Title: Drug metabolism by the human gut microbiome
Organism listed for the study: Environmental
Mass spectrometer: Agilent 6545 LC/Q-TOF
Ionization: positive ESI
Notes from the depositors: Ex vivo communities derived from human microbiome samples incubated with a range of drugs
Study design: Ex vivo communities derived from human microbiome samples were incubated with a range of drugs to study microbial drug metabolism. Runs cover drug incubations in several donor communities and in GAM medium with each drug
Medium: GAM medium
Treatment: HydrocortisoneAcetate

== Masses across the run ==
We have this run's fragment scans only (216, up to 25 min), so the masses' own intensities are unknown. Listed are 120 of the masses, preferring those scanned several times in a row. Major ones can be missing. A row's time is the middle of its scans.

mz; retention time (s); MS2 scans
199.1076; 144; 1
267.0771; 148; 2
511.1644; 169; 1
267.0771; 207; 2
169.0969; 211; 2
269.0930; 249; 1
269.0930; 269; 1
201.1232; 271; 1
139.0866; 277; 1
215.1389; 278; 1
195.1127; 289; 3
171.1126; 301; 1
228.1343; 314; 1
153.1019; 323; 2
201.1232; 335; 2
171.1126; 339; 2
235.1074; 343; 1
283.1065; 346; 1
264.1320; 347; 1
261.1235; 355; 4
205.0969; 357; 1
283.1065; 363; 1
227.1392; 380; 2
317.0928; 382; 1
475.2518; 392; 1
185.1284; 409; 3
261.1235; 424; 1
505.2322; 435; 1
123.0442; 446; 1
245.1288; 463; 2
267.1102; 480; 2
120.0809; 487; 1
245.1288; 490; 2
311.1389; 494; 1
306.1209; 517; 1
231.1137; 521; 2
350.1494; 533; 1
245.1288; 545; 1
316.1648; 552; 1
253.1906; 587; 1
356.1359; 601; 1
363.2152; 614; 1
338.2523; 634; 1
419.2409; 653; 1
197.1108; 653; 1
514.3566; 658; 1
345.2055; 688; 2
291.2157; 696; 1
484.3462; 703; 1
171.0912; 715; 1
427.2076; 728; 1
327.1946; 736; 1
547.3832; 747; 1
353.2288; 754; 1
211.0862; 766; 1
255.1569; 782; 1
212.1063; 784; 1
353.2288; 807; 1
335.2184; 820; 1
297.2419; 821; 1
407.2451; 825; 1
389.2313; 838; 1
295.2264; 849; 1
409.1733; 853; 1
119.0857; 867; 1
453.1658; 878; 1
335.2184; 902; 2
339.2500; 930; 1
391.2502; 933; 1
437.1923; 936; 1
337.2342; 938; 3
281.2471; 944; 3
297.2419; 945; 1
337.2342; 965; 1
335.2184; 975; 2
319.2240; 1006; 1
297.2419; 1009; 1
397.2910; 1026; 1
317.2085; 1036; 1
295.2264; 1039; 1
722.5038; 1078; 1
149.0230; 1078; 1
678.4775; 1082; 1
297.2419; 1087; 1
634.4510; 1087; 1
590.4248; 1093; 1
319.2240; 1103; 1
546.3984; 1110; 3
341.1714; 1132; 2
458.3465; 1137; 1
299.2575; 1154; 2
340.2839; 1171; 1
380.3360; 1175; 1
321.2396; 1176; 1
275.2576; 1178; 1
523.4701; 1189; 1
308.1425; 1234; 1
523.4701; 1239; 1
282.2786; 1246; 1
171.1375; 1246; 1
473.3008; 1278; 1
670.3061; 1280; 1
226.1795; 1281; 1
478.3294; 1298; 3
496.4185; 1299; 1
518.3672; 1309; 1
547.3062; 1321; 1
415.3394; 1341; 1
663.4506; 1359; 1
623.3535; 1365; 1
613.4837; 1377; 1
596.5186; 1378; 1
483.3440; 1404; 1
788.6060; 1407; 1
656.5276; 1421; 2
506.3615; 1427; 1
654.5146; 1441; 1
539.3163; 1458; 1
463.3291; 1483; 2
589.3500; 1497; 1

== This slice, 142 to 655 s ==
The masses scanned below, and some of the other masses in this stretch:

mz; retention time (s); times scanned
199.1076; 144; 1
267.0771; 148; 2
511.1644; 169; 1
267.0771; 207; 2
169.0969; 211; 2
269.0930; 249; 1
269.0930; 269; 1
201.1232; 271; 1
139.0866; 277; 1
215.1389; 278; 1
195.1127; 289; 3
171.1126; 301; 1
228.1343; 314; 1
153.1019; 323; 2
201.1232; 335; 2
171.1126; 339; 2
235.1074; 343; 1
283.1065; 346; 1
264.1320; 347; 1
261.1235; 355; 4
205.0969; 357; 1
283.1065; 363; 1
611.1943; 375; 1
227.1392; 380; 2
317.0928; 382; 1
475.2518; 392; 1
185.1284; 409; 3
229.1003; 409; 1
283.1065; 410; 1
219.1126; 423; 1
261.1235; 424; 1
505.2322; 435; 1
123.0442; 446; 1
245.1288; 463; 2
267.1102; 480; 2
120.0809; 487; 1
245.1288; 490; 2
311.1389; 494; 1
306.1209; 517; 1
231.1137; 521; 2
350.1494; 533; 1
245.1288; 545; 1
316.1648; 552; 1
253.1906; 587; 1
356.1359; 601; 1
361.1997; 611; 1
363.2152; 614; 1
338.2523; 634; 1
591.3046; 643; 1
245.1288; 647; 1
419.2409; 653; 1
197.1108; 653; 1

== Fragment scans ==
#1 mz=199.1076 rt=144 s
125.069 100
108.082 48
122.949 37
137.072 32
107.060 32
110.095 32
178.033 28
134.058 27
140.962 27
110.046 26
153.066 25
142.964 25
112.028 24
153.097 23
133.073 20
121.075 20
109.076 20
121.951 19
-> C9H15N2O3+; most likely C9H14N2O3 as [M+H]+. No structure assigned.
Peak formulas, by exact mass:
153.066: C7H9N2O2+ (C2H6O lost)
137.072: C7H9N2O+ (C2H6O2 lost)
134.058: C8H8NO+
125.069: C6H9N2O+ (C3H6O2 lost)
121.075: C7H9N2+ (C2H6O3 lost)
110.095: C7H12N+ (C2H3NO3 lost)
109.076: C6H9N2+ (C3H6O3 lost)
107.060: C6H7N2+ (C3H8O3 lost)

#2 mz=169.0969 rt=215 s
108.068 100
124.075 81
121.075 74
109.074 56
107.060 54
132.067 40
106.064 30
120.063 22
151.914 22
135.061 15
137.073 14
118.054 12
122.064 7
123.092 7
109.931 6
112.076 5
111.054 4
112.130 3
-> C8H13N2O2+; most likely C8H12N2O2 as [M+H]+. No structure assigned.
Peak formulas, by exact mass:
124.075: C7H10NO+ (CH3NO lost)
123.092: C7H11N2+ (CH2O2 lost)
121.075: C7H9N2+ (CH4O2 lost)
112.076: C6H10NO+ (C2H3NO lost)
111.054: C5H7N2O+ (C3H6O lost)
107.060: C6H7N2+ (C2H6O2 lost)
106.064: C7H8N+ (CH5NO2 lost)

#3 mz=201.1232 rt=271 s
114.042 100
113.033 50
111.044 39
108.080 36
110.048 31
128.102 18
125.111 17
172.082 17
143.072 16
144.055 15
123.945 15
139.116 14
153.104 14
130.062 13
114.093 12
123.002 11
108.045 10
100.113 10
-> Ion formula probably C9H17N2O3+.
Peak formulas, by exact mass:
113.033: C4H5N2O2+ (C5H12O lost)
111.044: C6H7O2+ (C3H10N2O lost)
108.080: C7H10N+ (C2H7NO3 lost)
108.045: C6H6NO+
100.113: C6H14N+

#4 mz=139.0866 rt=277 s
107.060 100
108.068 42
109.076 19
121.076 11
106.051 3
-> C7H11N2O+; most likely C7H10N2O as [M+H]+. No structure assigned.
Peak formulas, by exact mass:
121.076: C7H9N2+ (H2O lost)
109.076: C6H9N2+ (CH2O lost)
107.060: C6H7N2+ (CH4O lost)
Possible structures for C7H10N2O [M+H]+ (probability):
2-(3-methylpyrazin-2-yl)ethanol, Cc1nccnc1CCO 9%
4-(1H-imidazol-5-yl)but-3-en-1-ol, OCCC=Cc1cnc[nH]1 4%
2-pyrazin-2-ylpropan-1-ol, CC(CO)c1cnccn1 4%
none of these 83%

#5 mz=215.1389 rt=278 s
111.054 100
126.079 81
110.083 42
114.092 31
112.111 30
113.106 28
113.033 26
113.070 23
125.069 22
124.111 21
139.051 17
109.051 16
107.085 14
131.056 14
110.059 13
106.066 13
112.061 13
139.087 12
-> Ion formula probably C10H19N2O3+.
Peak formulas, by exact mass:
139.087: C7H11N2O+ (C3H8O2 lost)
125.069: C6H9N2O+ (C4H10O2 lost)
124.111: C8H14N+ (C2H5NO3 lost)
114.092: C6H12NO+
113.106: C6H13N2+
113.070: C5H9N2O+
113.033: C4H5N2O2+
112.111: C7H14N+
111.054: C5H7N2O+
110.059: C6H8NO+
107.085: C8H11+
106.066: C7H8N+

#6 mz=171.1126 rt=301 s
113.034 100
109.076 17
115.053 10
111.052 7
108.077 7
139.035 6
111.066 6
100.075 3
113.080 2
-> C8H15N2O2+; most likely C8H14N2O2 as [M+H]+. No structure assigned.
Peak formulas, by exact mass:
113.034: C4H5N2O2+ (C4H10 lost)
109.076: C6H9N2+ (C2H6O2 lost)
Possible structures for C8H14N2O2 [M+H]+ (probability):
3-methoxy-5-propan-2-yl-2,5-dihydro-1H-pyrazin-6-one, COC1=NC(C(C)C)C(=O)NC1 10%
2-methyl-5-propan-2-yl-2,5-dihydropyrazine-3,6-diol, CC1N=C(O)C(C(C)C)N=C1O 9%
none of these 81%

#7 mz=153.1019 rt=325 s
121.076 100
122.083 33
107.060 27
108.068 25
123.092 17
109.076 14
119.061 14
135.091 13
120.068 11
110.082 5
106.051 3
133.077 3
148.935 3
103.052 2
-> C8H13N2O+; most likely C8H12N2O as [M+H]+. No structure assigned.
Peak formulas, by exact mass:
135.091: C8H11N2+ (H2O lost)
123.092: C7H11N2+ (CH2O lost)
121.076: C7H9N2+ (CH4O lost)
119.061: C7H7N2+
109.076: C6H9N2+ (C2H4O lost)
107.060: C6H7N2+ (C2H6O lost)
Possible structures for C8H12N2O [M+H]+ (probability):
2-(3,6-dimethylpyrazin-2-yl)ethanol, Cc1cnc(C)c(CCO)n1 13%
Cc1cnc(CCO)c(C)n1 (in silico) 4%
none of these 83%

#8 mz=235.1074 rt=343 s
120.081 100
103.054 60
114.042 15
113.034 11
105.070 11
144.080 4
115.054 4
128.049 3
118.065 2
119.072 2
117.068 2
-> C12H15N2O3+; most likely C12H14N2O3 as [M+H]+. No structure assigned. Likely class: Carboxylic acids and derivatives.
Peak formulas, by exact mass:
120.081: C8H10N+
113.034: C4H5N2O2+
105.070: C8H9+
103.054: C8H7+
Possible structures for C12H14N2O3 [M+H]+ (probability):
CYCLO(-PHE-SER), O=C1NC(Cc2ccccc2)C(=O)NC1CO 43%
6-benzyl-3-hydroxy-3-methylpiperazine-2,5-dione, CC1(O)NC(=O)C(Cc2ccccc2)NC1=O 6%
NC(CO)C1=NC(Cc2ccccc2)C(=O)O1 (in silico) 3%
none of these 48%

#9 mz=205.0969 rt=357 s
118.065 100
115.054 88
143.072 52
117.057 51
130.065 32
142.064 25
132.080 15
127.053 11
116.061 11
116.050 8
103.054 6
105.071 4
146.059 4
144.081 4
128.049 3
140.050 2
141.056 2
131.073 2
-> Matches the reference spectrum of Tryptophan. Formula C11H12N2O2, ion [M+H]+, structure [nH]1cc(CC(N)C(=O)O)c2ccccc12. Compound class: Indoles and derivatives.
Peak formulas, by exact mass:
146.059: C9H8NO+ (C2H5NO lost)
144.081: C10H10N+ (CH3NO2 lost)
142.064: C10H8N+ (CH5NO2 lost)
132.080: C9H10N+ from *Cc1c[nH]c2ccccc12
130.065: C9H8N+ indolylmethyl (quinolinium)
128.049: C9H6N+ (C2H7NO2 lost)
127.053: C10H7+ (CH6N2O2 lost)
118.065: C8H8N+ from *c1c[nH]c2ccccc12
115.054: C9H7+ (C2H6N2O2 lost)
105.071: C8H9+
103.054: C8H7+

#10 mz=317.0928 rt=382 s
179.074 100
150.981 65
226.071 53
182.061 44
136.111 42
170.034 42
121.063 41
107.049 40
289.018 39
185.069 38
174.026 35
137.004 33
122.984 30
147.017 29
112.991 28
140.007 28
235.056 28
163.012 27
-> Ion formula probably C14H18N2NaO3S+. Another ion of the same compound would help confirm this.
Peak formulas, by exact mass:
185.069: C9H10N2NaO+
179.074: C7H15O3S+
150.981: C5H4NaO2S+
147.017: C5H4N2NaO2+
137.004: C7H5OS+
136.111: C9H14N+
107.049: C7H7O+

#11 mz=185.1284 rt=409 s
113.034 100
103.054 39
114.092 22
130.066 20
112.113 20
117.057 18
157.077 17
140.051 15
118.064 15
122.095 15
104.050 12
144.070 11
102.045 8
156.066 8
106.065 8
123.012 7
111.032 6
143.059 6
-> C9H17N2O2+; most likely C9H16N2O2 as [M+H]+. No structure assigned.
Peak formulas, by exact mass:
122.095: C8H12N+ (CH5NO2 lost)
118.064: C8H8N+
114.092: C6H12NO+ (C3H5NO lost)
113.034: C4H5N2O2+ (C5H12 lost)
112.113: C7H14N+ (C2H3NO2 lost)
106.065: C7H8N+
104.050: C7H6N+
103.054: C8H7+

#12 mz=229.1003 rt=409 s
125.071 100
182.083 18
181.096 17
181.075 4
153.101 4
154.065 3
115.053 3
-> Ion formula probably C10H17N2O2S+.
Peak formulas, by exact mass:
181.096: C9H13N2O2+ (CH4S lost)
125.071: C6H9N2O+

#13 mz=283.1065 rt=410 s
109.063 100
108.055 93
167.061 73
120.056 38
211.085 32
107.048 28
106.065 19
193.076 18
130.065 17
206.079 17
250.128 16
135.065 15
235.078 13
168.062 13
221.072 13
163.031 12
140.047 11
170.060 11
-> By mass alone: 130.065 C9H8N+, 106.065 C7H8N+. Commonly read as 130.065 (indole methylene), though other structures fit. Tentative formulas, best first: C16H15N2O3+, score 0.36.

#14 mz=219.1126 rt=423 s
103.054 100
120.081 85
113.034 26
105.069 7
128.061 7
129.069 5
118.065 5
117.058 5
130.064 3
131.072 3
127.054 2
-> C12H15N2O2+; most likely C12H14N2O2 as [M+H]+. No structure assigned. Likely class: Carboxylic acids and derivatives.
Peak formulas, by exact mass:
129.069: C10H9+ (C2H6N2O2 lost)
120.081: C8H10N+ (C4H5NO2 lost)
118.065: C8H8N+
113.034: C4H5N2O2+
105.069: C8H9+
103.054: C8H7+
Possible structures for C12H14N2O2 [M+H]+ (probability):
Cyclo(L-Phe-Ala), CC1NC(=O)C(Cc2ccccc2)NC1=O 15%
none of these 85%

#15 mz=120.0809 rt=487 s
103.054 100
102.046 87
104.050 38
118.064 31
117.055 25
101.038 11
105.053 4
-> Ion formula C8H10N+; adduct and structure open.
Peak formulas, by exact mass:
104.050: C7H6N+ (CH4 lost)
103.054: C8H7+ (NH3 lost)

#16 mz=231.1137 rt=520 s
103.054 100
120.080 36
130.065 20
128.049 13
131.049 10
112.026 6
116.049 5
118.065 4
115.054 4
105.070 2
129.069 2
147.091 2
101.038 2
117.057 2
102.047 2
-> C13H15N2O2+; most likely C13H14N2O2 as [M+H]+. No structure assigned.
Peak formulas, by exact mass:
131.049: C9H7O+
130.065: C9H8N+
128.049: C9H6N+
120.080: C8H10N+
116.049: C8H6N+
103.054: C8H7+

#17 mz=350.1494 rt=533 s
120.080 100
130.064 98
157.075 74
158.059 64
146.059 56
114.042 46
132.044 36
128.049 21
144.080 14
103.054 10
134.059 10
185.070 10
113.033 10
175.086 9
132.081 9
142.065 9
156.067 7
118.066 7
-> C20H20N3O3+; most likely C20H19N3O3 as [M+H]+. No structure assigned. Likely class: Indoles and derivatives.
Peak formulas, by exact mass:
185.070: C11H9N2O+
175.086: C10H11N2O+
158.059: C10H8NO+
157.075: C10H9N2+
146.059: C9H8NO+
144.080: C10H10N+
142.065: C10H8N+
134.059: C8H8NO+
132.081: C9H10N+
132.044: C8H6NO+
130.064: C9H8N+
128.049: C9H6N+
120.080: C8H10N+
118.066: C8H8N+
113.033: C4H5N2O2+
103.054: C8H7+
Possible structures for C20H19N3O3 [M+H]+ (probability):
O=C1NC(Cc2ccccc2)C(=O)N2C1CC1(O)c3ccccc3NC21 62%
none of these 38%

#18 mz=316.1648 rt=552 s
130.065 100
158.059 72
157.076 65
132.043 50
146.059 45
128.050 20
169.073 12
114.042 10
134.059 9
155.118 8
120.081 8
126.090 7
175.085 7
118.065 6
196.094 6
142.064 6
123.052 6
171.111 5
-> C17H22N3O3+; most likely C17H21N3O3 as [M+H]+. No structure assigned. Likely class: Indoles and derivatives.
Peak formulas, by exact mass:
175.085: C10H11N2O+
171.111: C8H15N2O2+
158.059: C10H8NO+
157.076: C10H9N2+
155.118: C8H15N2O+
146.059: C9H8NO+
142.064: C10H8N+
134.059: C8H8NO+
132.043: C8H6NO+
130.065: C9H8N+
128.050: C9H6N+
126.090: C7H12NO+
120.081: C8H10N+
118.065: C8H8N+
Possible structures for C17H21N3O3 [M+H]+ (probability):
CC(C)CC1NC(=O)C2CC3(O)c4ccccc4NC3N2C1=O 46%
CC(C)CC1NC(=O)C2CC3c4ccccc4NC3(O)N2C1=O (in silico) 4%
CCC(C)C1NC(=O)C2CC3(O)c4ccccc4NC3N2C1=O (in silico) 3%
none of these 47%

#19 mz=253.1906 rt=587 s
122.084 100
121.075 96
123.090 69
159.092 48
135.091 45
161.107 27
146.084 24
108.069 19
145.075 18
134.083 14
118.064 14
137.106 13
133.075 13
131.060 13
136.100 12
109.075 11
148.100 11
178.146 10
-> Tentative formulas, best first: C14H25N2O2+, score 0.36.

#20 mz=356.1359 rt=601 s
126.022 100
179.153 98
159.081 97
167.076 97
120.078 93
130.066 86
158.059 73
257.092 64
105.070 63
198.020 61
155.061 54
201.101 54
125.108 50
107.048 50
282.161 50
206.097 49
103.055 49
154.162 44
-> By mass alone: 105.070 C8H9+, 103.055 C8H7+.

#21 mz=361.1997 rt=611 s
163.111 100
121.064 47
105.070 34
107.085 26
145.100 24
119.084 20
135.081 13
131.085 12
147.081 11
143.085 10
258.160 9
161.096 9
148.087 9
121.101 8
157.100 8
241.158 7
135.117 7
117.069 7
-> C21H29O5+; most likely C21H28O5 as [M+H]+. No structure assigned. Likely class: Steroids and steroid derivatives.
Peak formulas, by exact mass:
241.158: C17H21O+
163.111: C11H15O+
161.096: C11H13O+
157.100: C12H13+
147.081: C10H11O+
145.100: C11H13+
143.085: C11H11+
135.117: C10H15+
135.081: C9H11O+
131.085: C10H11+
121.101: C9H13+
121.064: C8H9O+
119.084: C9H11+
117.069: C9H9+
107.085: C8H11+
105.070: C8H9+
Possible structures for C21H28O5 [M+H]+ (probability):
UNII-ESG3A6MQJ0, CC12C=CC(=O)CC1CCC1C2C(=O)CC2(C)C1CCC2(O)C(=O)CO 18%
COC1(C(=O)CO)CCC2C3CCC4=CC(=O)CCC4(C)C3C(=O)CC21 4%
11beta,20-Dihydroxy-3-oxopregn-4-en-21-oic acid, CC12CCC(=O)C=C1CCC1C3CCC(C(=O)CC(=O)O)C3CC(O)C12 4%
CC12CCC(=O)C=C1CCC1C2=CCC2(C)C(C(=O)C(O)(O)O)CCC12 3%
none of these 71%

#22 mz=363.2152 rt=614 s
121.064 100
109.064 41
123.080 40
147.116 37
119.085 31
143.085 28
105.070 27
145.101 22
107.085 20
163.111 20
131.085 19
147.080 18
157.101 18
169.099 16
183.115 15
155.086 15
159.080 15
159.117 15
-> Ion formula probably C21H31O5+. This spectrum alone may not be enough to confirm it.
Peak formulas, by exact mass:
183.115: C14H15+
169.099: C13H13+
163.111: C11H15O+
159.117: C12H15+
159.080: C11H11O+
157.101: C12H13+
155.086: C12H11+
147.116: C11H15+
147.080: C10H11O+
145.101: C11H13+
143.085: C11H11+
131.085: C10H11+
123.080: C8H11O+
121.064: C8H9O+
119.085: C9H11+
109.064: C7H9O+
107.085: C8H11+
105.070: C8H9+

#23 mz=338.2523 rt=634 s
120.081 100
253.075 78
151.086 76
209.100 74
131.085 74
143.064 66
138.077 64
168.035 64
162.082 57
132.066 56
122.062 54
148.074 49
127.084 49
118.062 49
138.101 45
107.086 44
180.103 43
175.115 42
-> By mass alone: 132.066 C5H10NO3+, 131.085 C10H11+, 120.081 C8H10N+, 107.086 C8H11+. Commonly read as 120.081 (phenylalanine immonium), though other structures fit.

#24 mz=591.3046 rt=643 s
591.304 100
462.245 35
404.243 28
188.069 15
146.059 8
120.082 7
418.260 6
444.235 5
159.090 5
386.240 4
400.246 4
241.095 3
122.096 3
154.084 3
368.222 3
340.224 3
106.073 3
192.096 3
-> By mass alone: 122.096 C8H12N+. Tentative formulas, best first: C29H43N4O9+, score 0.11.

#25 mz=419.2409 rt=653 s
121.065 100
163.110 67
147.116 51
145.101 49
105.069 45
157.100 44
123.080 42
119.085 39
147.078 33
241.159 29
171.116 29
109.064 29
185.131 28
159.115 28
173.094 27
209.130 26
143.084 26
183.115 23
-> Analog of Hydrocortisone (CC12CCC(=O)C=C1CCC1C2C(O)CC2(C)C1CCC2(O)C(=O)CO); mass difference +56.0262, +C3H4O. Formula C24H34O6, [M+H]+. Treat the relationship as a lead only.
Peak formulas, by exact mass:
241.159: C17H21O+
209.130: C16H17+
185.131: C14H17+
183.115: C14H15+
173.094: C12H13O+
171.116: C13H15+
163.110: C11H15O+
159.115: C12H15+
157.100: C12H13+
147.116: C11H15+
145.101: C11H13+
143.084: C11H11+
123.080: C8H11O+
121.065: C8H9O+
119.085: C9H11+
109.064: C7H9O+
105.069: C8H9+

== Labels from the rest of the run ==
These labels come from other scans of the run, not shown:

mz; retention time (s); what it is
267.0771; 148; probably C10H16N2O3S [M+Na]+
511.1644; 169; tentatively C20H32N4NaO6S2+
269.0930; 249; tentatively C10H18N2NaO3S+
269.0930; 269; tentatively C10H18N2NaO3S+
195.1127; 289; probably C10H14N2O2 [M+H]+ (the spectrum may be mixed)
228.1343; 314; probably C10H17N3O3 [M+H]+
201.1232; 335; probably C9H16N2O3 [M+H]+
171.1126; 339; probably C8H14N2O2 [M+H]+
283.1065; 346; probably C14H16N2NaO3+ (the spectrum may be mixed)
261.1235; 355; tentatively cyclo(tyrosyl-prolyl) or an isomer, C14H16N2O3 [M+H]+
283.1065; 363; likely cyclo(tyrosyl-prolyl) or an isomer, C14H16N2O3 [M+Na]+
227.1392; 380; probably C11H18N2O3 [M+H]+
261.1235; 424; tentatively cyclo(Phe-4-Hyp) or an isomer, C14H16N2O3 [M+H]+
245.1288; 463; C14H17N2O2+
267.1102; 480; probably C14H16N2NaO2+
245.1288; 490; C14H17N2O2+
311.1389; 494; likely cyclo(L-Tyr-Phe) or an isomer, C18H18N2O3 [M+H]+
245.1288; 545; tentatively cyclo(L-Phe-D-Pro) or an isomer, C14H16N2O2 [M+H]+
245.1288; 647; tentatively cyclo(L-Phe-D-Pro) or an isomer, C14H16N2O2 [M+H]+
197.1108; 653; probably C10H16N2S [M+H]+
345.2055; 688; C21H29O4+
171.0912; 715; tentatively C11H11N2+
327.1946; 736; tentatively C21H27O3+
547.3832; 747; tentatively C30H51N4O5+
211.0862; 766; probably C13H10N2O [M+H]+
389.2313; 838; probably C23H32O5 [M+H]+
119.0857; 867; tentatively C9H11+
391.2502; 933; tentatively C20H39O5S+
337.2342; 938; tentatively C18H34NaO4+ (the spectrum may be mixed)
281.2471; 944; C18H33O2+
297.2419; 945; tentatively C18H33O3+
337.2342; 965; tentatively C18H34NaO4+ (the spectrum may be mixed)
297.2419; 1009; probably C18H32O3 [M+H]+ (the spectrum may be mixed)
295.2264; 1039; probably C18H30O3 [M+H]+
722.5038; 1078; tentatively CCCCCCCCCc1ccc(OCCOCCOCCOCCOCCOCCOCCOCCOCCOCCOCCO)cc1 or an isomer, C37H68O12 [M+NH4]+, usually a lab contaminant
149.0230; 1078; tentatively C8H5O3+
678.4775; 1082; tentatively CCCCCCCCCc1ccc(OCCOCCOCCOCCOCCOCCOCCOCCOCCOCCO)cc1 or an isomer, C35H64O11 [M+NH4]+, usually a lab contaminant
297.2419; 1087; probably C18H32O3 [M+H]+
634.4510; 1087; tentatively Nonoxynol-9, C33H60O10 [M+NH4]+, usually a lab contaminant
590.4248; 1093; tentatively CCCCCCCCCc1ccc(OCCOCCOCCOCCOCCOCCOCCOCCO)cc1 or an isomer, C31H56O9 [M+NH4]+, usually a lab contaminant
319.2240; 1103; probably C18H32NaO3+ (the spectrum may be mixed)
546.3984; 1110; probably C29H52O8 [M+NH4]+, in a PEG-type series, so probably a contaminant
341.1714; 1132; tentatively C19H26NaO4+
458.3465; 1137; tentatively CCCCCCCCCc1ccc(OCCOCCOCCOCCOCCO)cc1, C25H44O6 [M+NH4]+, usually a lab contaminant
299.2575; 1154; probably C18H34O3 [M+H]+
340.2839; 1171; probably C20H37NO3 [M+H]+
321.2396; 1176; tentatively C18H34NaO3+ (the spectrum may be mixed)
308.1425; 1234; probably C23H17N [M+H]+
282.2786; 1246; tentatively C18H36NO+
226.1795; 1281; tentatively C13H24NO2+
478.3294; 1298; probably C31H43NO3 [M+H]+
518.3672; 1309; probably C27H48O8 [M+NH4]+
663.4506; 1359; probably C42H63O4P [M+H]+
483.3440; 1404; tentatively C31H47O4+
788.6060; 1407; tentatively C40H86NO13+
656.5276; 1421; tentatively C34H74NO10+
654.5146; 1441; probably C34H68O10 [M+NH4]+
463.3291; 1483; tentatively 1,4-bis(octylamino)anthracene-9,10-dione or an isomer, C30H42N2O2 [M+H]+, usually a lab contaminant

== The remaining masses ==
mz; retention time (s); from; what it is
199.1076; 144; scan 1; probably C9H14N2O3 [M+H]+
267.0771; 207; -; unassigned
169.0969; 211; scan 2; probably C8H12N2O2 [M+H]+
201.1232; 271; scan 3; tentatively C9H17N2O3+
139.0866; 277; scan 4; probably C7H10N2O [M+H]+
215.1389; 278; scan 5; tentatively C10H19N2O3+
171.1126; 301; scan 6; probably C8H14N2O2 [M+H]+
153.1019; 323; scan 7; probably C8H12N2O [M+H]+
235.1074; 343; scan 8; probably C12H14N2O3 [M+H]+
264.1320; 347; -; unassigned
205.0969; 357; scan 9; putatively Tryptophan, C11H12N2O2 [M+H]+
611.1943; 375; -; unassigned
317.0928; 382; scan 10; tentatively C14H18N2NaO3S+
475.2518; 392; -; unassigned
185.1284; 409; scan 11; probably C9H16N2O2 [M+H]+
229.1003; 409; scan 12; tentatively C10H17N2O2S+
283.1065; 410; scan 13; unassigned
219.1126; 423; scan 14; probably C12H14N2O2 [M+H]+
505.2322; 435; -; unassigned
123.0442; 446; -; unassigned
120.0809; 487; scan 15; C8H10N+
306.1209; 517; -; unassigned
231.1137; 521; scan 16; probably C13H14N2O2 [M+H]+
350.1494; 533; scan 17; probably C20H19N3O3 [M+H]+
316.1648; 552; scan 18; probably C17H21N3O3 [M+H]+
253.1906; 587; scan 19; unassigned
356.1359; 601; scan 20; unassigned
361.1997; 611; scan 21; probably C21H28O5 [M+H]+
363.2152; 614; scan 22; tentatively C21H31O5+
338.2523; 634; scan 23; unassigned
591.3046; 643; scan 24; unassigned
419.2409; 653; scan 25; probably C24H34O6 [M+H]+
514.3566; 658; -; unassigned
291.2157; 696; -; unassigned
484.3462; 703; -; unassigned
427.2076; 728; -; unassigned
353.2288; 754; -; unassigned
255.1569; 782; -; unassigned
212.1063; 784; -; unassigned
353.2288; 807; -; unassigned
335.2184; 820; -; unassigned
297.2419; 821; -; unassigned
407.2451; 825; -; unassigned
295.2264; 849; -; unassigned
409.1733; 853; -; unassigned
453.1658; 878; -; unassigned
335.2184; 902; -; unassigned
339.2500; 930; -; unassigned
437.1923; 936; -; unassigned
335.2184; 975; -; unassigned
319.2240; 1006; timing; probably [M+Na]+ of the molecule that gives 297.2419 (C18H32O3)
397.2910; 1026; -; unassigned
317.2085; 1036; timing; probably [M+Na]+ of the molecule that gives 295.2264 (C18H30O3)
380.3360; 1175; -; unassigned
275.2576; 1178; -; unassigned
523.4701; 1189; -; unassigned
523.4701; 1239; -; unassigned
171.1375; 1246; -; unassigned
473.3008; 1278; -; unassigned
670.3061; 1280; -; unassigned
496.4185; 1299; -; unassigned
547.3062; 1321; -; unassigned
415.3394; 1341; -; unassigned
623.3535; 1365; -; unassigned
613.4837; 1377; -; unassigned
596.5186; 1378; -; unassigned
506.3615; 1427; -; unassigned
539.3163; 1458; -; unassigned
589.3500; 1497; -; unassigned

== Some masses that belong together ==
- At 1009 s, 2 masses probably come from one molecule, C18H32O3: 297.2419 [M+H]+ and 319.2240 [M+Na]+.
- At 1039 s, 2 masses probably come from one molecule, C18H30O3: 295.2264 [M+H]+ and 317.2085 [M+Na]+.